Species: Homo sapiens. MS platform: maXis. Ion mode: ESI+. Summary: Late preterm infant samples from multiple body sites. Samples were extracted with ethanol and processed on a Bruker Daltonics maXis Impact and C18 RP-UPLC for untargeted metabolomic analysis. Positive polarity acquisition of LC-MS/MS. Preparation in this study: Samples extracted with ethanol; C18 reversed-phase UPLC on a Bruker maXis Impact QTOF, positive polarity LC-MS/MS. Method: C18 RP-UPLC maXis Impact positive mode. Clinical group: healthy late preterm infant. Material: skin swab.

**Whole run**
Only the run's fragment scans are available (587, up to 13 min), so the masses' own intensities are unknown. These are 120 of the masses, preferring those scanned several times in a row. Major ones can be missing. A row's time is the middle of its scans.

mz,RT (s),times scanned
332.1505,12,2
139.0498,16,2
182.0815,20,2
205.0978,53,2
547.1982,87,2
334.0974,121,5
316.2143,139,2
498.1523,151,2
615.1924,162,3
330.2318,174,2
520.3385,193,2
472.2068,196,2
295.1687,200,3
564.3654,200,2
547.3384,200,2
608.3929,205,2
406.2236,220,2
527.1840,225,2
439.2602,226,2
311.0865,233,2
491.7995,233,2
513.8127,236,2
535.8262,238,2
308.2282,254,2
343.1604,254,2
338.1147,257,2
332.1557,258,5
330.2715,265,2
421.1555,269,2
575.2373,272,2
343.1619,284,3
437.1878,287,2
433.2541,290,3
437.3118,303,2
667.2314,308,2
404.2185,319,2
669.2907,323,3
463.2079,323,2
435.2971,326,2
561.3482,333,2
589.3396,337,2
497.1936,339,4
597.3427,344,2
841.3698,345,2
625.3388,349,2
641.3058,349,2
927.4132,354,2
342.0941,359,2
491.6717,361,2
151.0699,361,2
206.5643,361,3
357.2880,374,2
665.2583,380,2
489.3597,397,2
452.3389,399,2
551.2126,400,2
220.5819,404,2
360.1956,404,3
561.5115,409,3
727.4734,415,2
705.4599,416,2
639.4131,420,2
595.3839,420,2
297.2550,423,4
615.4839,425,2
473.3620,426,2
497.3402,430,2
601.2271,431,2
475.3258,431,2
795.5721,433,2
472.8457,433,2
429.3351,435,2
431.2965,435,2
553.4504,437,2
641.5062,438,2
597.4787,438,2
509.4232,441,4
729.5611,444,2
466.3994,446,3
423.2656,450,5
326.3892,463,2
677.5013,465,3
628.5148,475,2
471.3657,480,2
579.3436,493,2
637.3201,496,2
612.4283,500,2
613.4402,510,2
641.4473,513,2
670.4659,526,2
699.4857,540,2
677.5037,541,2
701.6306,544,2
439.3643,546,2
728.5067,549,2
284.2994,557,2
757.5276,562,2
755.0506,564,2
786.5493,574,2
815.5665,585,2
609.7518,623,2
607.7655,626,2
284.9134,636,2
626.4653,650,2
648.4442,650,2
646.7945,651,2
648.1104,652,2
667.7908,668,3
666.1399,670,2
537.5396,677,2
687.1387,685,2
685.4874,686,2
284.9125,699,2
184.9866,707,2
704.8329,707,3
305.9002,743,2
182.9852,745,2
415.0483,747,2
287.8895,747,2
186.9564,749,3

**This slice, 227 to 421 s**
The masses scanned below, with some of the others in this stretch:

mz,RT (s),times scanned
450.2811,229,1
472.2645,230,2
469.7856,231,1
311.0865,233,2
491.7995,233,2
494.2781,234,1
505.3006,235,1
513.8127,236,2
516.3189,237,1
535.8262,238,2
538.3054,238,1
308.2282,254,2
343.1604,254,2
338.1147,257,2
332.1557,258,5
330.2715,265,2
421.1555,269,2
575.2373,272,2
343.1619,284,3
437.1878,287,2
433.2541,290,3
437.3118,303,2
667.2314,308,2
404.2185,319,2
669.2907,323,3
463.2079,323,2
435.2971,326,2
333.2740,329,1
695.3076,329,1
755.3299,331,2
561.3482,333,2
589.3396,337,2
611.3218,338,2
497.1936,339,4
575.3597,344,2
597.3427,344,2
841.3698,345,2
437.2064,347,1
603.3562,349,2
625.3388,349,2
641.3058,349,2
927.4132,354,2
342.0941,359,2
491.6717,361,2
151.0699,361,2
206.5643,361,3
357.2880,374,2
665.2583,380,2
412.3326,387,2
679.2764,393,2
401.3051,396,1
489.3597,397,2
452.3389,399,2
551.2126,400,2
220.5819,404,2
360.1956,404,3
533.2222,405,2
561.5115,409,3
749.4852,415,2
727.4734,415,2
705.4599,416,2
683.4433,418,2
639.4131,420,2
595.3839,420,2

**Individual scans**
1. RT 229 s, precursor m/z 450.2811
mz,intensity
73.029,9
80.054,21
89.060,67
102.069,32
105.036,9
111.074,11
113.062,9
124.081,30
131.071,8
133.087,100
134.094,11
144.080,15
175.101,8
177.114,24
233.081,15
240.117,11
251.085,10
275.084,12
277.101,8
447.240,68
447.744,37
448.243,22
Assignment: Fragments with one fitting formula: 89.060 C4H9O2+, 73.029 C3H5O2+. No formula scored well. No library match.

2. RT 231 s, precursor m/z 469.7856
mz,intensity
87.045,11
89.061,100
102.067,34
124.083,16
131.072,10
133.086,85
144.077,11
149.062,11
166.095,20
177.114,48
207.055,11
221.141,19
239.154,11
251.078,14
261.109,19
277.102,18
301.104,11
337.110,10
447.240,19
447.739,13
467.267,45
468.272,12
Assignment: Fragments with one fitting formula: 89.061 C4H9O2+, 87.045 C4H7O2+. No formula scored well. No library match.

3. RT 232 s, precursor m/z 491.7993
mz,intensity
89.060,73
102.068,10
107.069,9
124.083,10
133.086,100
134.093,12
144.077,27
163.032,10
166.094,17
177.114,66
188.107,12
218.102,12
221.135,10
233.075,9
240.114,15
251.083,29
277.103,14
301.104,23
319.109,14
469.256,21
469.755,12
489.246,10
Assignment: Fragments with one fitting formula: 107.069 C4H11O3+, 89.060 C4H9O2+. No formula scored well. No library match.

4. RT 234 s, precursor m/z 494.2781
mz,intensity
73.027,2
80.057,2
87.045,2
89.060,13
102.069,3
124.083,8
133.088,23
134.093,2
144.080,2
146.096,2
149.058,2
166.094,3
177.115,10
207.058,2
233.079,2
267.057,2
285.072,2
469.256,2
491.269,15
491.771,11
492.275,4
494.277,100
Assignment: Fragments with one fitting formula: 89.060 C4H9O2+, 87.045 C4H7O2+, 73.027 C3H5O2+. No formula scored well. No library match.

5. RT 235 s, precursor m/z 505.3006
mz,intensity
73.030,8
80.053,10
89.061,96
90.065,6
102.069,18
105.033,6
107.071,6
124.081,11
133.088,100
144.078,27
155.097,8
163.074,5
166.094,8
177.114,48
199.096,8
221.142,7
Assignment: Fragments with one fitting formula: 89.061 C4H9O2+, 73.030 C3H5O2+. No formula scored well. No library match.

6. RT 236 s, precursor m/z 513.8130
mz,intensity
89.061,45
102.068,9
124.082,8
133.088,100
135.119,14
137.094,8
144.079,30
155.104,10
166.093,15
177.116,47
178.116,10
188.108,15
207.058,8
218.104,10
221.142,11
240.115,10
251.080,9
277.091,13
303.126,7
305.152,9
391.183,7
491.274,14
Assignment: Fragments with one fitting formula: 135.119 C10H15+, 89.061 C4H9O2+. No formula scored well. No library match.

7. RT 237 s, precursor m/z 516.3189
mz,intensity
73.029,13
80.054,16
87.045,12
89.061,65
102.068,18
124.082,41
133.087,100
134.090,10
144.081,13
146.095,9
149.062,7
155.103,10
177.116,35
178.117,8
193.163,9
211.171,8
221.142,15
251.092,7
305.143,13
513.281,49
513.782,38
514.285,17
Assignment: Tentative composition C26H46NO9+. This scan alone may not settle the call.
Annotated peaks:
- 251.092 = C13H15O5+
- 211.171 = C13H23O2+
- 146.095 = C10H12N+
- 144.081 = C10H10N+
- 133.087 = C6H13O3+
- 89.061 = C4H9O2+
- 87.045 = C4H7O2+
- 73.029 = C3H5O2+

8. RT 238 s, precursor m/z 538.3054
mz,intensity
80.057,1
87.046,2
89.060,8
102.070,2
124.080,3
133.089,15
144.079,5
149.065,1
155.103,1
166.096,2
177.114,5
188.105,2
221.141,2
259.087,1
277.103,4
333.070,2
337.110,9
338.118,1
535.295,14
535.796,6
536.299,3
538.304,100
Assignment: Tentative composition C26H45NNaO9+. This ion alone may not settle the call.
Annotated peaks:
- 538.304 = precursor
- 338.118 = C14H21NNaO7+
- 188.105 = C10H15NNaO+
- 155.103 = C7H16NaO2+
- 144.079 = C8H11NNa+
- 89.060 = C4H9O2+
- 87.046 = C4H7O2+

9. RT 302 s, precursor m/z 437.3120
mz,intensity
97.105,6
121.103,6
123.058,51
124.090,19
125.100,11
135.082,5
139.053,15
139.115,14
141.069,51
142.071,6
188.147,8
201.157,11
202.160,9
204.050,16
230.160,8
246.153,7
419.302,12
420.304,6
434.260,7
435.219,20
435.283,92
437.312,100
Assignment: Neutral losses: H2O to 419.302. Fragments with one fitting formula: 121.103 C9H13+. No formula scored well. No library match.

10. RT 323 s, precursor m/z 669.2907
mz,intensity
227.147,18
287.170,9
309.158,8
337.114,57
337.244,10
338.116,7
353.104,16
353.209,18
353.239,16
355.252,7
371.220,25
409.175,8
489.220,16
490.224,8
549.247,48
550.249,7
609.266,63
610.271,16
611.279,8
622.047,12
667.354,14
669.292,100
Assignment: Tentative composition C34H46NaO12+.
Annotated peaks:
- 669.292 = precursor
- 611.279 = C32H44NaO10+ (C2H2O2 lost)
- 609.266 = C32H42NaO10+ (C2H4O2 lost)
- 489.220 = C28H34NaO6+
- 409.175 = C17H29O11+
- 355.252 = C20H35O5+
- 309.158 = C13H25O8+

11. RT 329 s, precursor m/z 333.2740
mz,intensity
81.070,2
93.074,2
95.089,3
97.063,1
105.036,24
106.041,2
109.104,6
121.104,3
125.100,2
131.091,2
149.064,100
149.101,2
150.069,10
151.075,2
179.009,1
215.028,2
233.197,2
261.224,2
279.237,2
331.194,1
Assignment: Tentative composition C20H38NaO2+. This ion alone may not settle the call. Some main peaks are unassigned, so the spectrum may be mixed.

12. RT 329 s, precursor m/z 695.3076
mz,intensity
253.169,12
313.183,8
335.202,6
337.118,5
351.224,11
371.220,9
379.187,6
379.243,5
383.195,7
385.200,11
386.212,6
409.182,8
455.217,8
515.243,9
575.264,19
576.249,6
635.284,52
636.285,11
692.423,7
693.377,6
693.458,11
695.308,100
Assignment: Neutral losses: C2H4O2 to 635.284, C6H12O6 to 515.243. No formula scored well. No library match.

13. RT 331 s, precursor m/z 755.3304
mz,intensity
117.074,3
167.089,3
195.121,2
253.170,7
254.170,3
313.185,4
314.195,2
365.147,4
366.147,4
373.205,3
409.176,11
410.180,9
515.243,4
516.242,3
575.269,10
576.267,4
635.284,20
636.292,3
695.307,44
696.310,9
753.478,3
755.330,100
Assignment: Neutral losses: C2H4O2 to 695.307, C6H12O6 to 575.269. No formula scored well. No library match.

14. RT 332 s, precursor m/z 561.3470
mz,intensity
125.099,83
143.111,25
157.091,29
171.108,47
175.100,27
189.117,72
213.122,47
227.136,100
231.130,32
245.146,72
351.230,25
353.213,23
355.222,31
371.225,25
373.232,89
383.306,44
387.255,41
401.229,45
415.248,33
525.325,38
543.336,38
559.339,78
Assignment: Neutral losses: H2O to 543.336, 2 H2O to 525.325. No formula scored well. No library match.

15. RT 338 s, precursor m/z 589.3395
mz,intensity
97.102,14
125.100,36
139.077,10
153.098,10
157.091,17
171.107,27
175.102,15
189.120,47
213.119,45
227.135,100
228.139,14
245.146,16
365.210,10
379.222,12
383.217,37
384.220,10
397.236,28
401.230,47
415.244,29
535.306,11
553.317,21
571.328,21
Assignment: Neutral losses: H2O to 571.328, 2 H2O to 553.317, 3 H2O to 535.306. Fragments with one fitting formula: 97.102 C7H13+. No formula scored well. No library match.

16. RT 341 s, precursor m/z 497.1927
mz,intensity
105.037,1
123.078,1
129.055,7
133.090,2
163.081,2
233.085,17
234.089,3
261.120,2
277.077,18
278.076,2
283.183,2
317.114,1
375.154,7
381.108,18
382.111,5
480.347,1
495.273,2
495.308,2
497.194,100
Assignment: Ranked ion formulas (unconfirmed): C26H29N2O8+, score 0.11. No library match.

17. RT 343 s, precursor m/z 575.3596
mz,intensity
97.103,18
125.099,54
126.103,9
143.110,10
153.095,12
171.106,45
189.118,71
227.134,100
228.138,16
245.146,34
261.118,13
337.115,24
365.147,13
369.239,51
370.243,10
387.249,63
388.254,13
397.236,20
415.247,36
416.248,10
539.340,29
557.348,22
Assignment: Neutral losses: H2O to 557.348, 2 H2O to 539.340. Fragments with one fitting formula: 97.103 C7H13+. No formula scored well. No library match.

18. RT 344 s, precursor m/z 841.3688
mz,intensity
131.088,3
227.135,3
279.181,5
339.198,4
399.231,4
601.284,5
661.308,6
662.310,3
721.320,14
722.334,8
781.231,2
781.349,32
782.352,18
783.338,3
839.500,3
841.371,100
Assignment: Neutral losses: C2H4O2 to 781.349, C6H12O6 to 661.308. No formula scored well. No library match.

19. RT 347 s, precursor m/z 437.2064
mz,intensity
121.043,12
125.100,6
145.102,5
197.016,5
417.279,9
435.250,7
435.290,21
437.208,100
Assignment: Tentative composition C23H30N2NaO5+. This ion alone may not settle the call.

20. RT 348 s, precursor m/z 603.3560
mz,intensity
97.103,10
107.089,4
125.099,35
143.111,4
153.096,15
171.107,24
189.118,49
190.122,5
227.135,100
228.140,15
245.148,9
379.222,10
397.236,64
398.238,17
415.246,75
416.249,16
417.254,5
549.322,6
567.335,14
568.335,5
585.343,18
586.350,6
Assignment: Neutral losses: H2O to 585.343, 2 H2O to 567.335. Fragments with one fitting formula: 97.103 C7H13+. No formula scored well. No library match.

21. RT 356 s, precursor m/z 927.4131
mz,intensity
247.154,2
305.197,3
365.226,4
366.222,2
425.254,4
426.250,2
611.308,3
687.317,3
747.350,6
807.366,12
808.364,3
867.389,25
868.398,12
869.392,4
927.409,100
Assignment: Neutral losses: C2H4O2 to 867.389, C6H12O6 to 747.350. No formula scored well. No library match.

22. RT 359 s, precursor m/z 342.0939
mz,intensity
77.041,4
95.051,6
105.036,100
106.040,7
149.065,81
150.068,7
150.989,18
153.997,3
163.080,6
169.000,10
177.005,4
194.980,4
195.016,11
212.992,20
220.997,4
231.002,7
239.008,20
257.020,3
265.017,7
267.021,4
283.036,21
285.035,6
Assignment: Ranked ion formulas (unconfirmed): C14H20N3O3S2+, score 0.15. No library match.

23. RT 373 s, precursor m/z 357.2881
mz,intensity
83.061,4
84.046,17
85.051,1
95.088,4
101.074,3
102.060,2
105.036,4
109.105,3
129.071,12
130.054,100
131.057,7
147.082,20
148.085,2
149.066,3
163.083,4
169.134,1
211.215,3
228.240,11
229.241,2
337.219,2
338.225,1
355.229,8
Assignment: Fragments with one fitting formula: 84.046 C4H6NO+. Ranked ion formulas (unconfirmed): C23H37N2O+, score 0.16. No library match.

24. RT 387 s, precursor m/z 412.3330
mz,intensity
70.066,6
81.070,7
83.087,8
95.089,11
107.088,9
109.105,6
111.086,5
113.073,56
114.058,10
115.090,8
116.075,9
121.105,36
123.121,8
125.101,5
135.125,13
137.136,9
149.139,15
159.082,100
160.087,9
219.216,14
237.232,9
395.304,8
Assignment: Fragments with one fitting formula: 149.139 C5H17N4O+, 113.073 C5H9N2O+, 83.087 C6H11+, 70.066 C4H8N+. No formula scored well. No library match.

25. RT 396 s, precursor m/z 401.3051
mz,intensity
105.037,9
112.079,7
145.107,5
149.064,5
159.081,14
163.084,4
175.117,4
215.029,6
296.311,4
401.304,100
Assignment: Tentative composition C26H41O3+. This scan alone may not settle the call.

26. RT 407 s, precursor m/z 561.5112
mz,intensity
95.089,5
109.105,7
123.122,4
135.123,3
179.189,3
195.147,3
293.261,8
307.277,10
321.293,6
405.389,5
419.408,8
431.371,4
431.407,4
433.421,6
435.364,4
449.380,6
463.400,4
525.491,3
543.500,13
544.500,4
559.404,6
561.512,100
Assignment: Neutral losses: H2O to 543.500, 2 H2O to 525.491. Ranked ion formulas (unconfirmed): C34H65N4O2+, score 0.30. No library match.

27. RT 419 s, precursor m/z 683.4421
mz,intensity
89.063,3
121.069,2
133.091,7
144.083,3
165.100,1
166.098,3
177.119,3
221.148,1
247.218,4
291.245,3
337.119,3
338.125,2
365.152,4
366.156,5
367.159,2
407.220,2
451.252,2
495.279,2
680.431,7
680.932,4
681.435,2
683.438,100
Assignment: Tentative composition C35H64NaO11+. This scan alone may not settle the call.

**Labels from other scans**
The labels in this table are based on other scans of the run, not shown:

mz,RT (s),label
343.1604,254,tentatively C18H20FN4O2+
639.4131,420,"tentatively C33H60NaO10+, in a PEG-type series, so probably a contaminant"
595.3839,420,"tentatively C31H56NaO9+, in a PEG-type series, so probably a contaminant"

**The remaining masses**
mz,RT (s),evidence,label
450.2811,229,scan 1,unassigned
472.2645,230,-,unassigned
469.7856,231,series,"likely a PEG-type polymer or detergent, one of a series with steps of C2H4O"
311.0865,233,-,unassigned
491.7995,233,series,"likely a PEG-type polymer or detergent, one of a series with steps of C2H4O"
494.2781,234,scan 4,unassigned
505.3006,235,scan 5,unassigned
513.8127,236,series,"likely a PEG-type polymer or detergent, one of a series with steps of C2H4O"
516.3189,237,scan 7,tentatively C26H46NO9+
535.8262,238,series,"likely a PEG-type polymer or detergent, one of a series with steps of C2H4O"
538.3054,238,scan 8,tentatively C26H45NNaO9+
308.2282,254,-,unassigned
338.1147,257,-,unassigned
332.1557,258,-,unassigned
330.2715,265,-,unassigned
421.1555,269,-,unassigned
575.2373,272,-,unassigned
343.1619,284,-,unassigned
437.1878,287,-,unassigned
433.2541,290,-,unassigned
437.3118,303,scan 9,unassigned
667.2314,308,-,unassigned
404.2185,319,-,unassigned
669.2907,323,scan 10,tentatively C34H46NaO12+
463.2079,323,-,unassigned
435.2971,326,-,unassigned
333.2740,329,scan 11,tentatively C20H38NaO2+ (the spectrum may be mixed)
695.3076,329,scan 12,unassigned
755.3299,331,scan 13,unassigned
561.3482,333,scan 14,unassigned
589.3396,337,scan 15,unassigned
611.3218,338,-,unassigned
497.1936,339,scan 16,unassigned
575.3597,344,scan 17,unassigned
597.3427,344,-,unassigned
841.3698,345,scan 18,unassigned
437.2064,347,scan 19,tentatively C23H30N2NaO5+
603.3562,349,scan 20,unassigned
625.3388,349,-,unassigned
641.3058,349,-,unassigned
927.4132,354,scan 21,unassigned
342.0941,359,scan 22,unassigned
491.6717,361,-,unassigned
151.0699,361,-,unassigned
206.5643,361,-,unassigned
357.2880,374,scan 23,unassigned
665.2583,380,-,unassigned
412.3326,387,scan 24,unassigned
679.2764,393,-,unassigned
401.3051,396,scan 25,tentatively C26H41O3+
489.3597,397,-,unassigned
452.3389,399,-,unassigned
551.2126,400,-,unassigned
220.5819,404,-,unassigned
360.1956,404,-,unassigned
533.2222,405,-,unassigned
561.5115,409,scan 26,unassigned
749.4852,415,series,"likely a PEG-type polymer or detergent, one of a series with steps of C2H4O"
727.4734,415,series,"likely a PEG-type polymer or detergent, one of a series with steps of C2H4O"
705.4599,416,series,"likely a PEG-type polymer or detergent, one of a series with steps of C2H4O"
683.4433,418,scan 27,"tentatively C35H64NaO11+, in a PEG-type series, so probably a contaminant"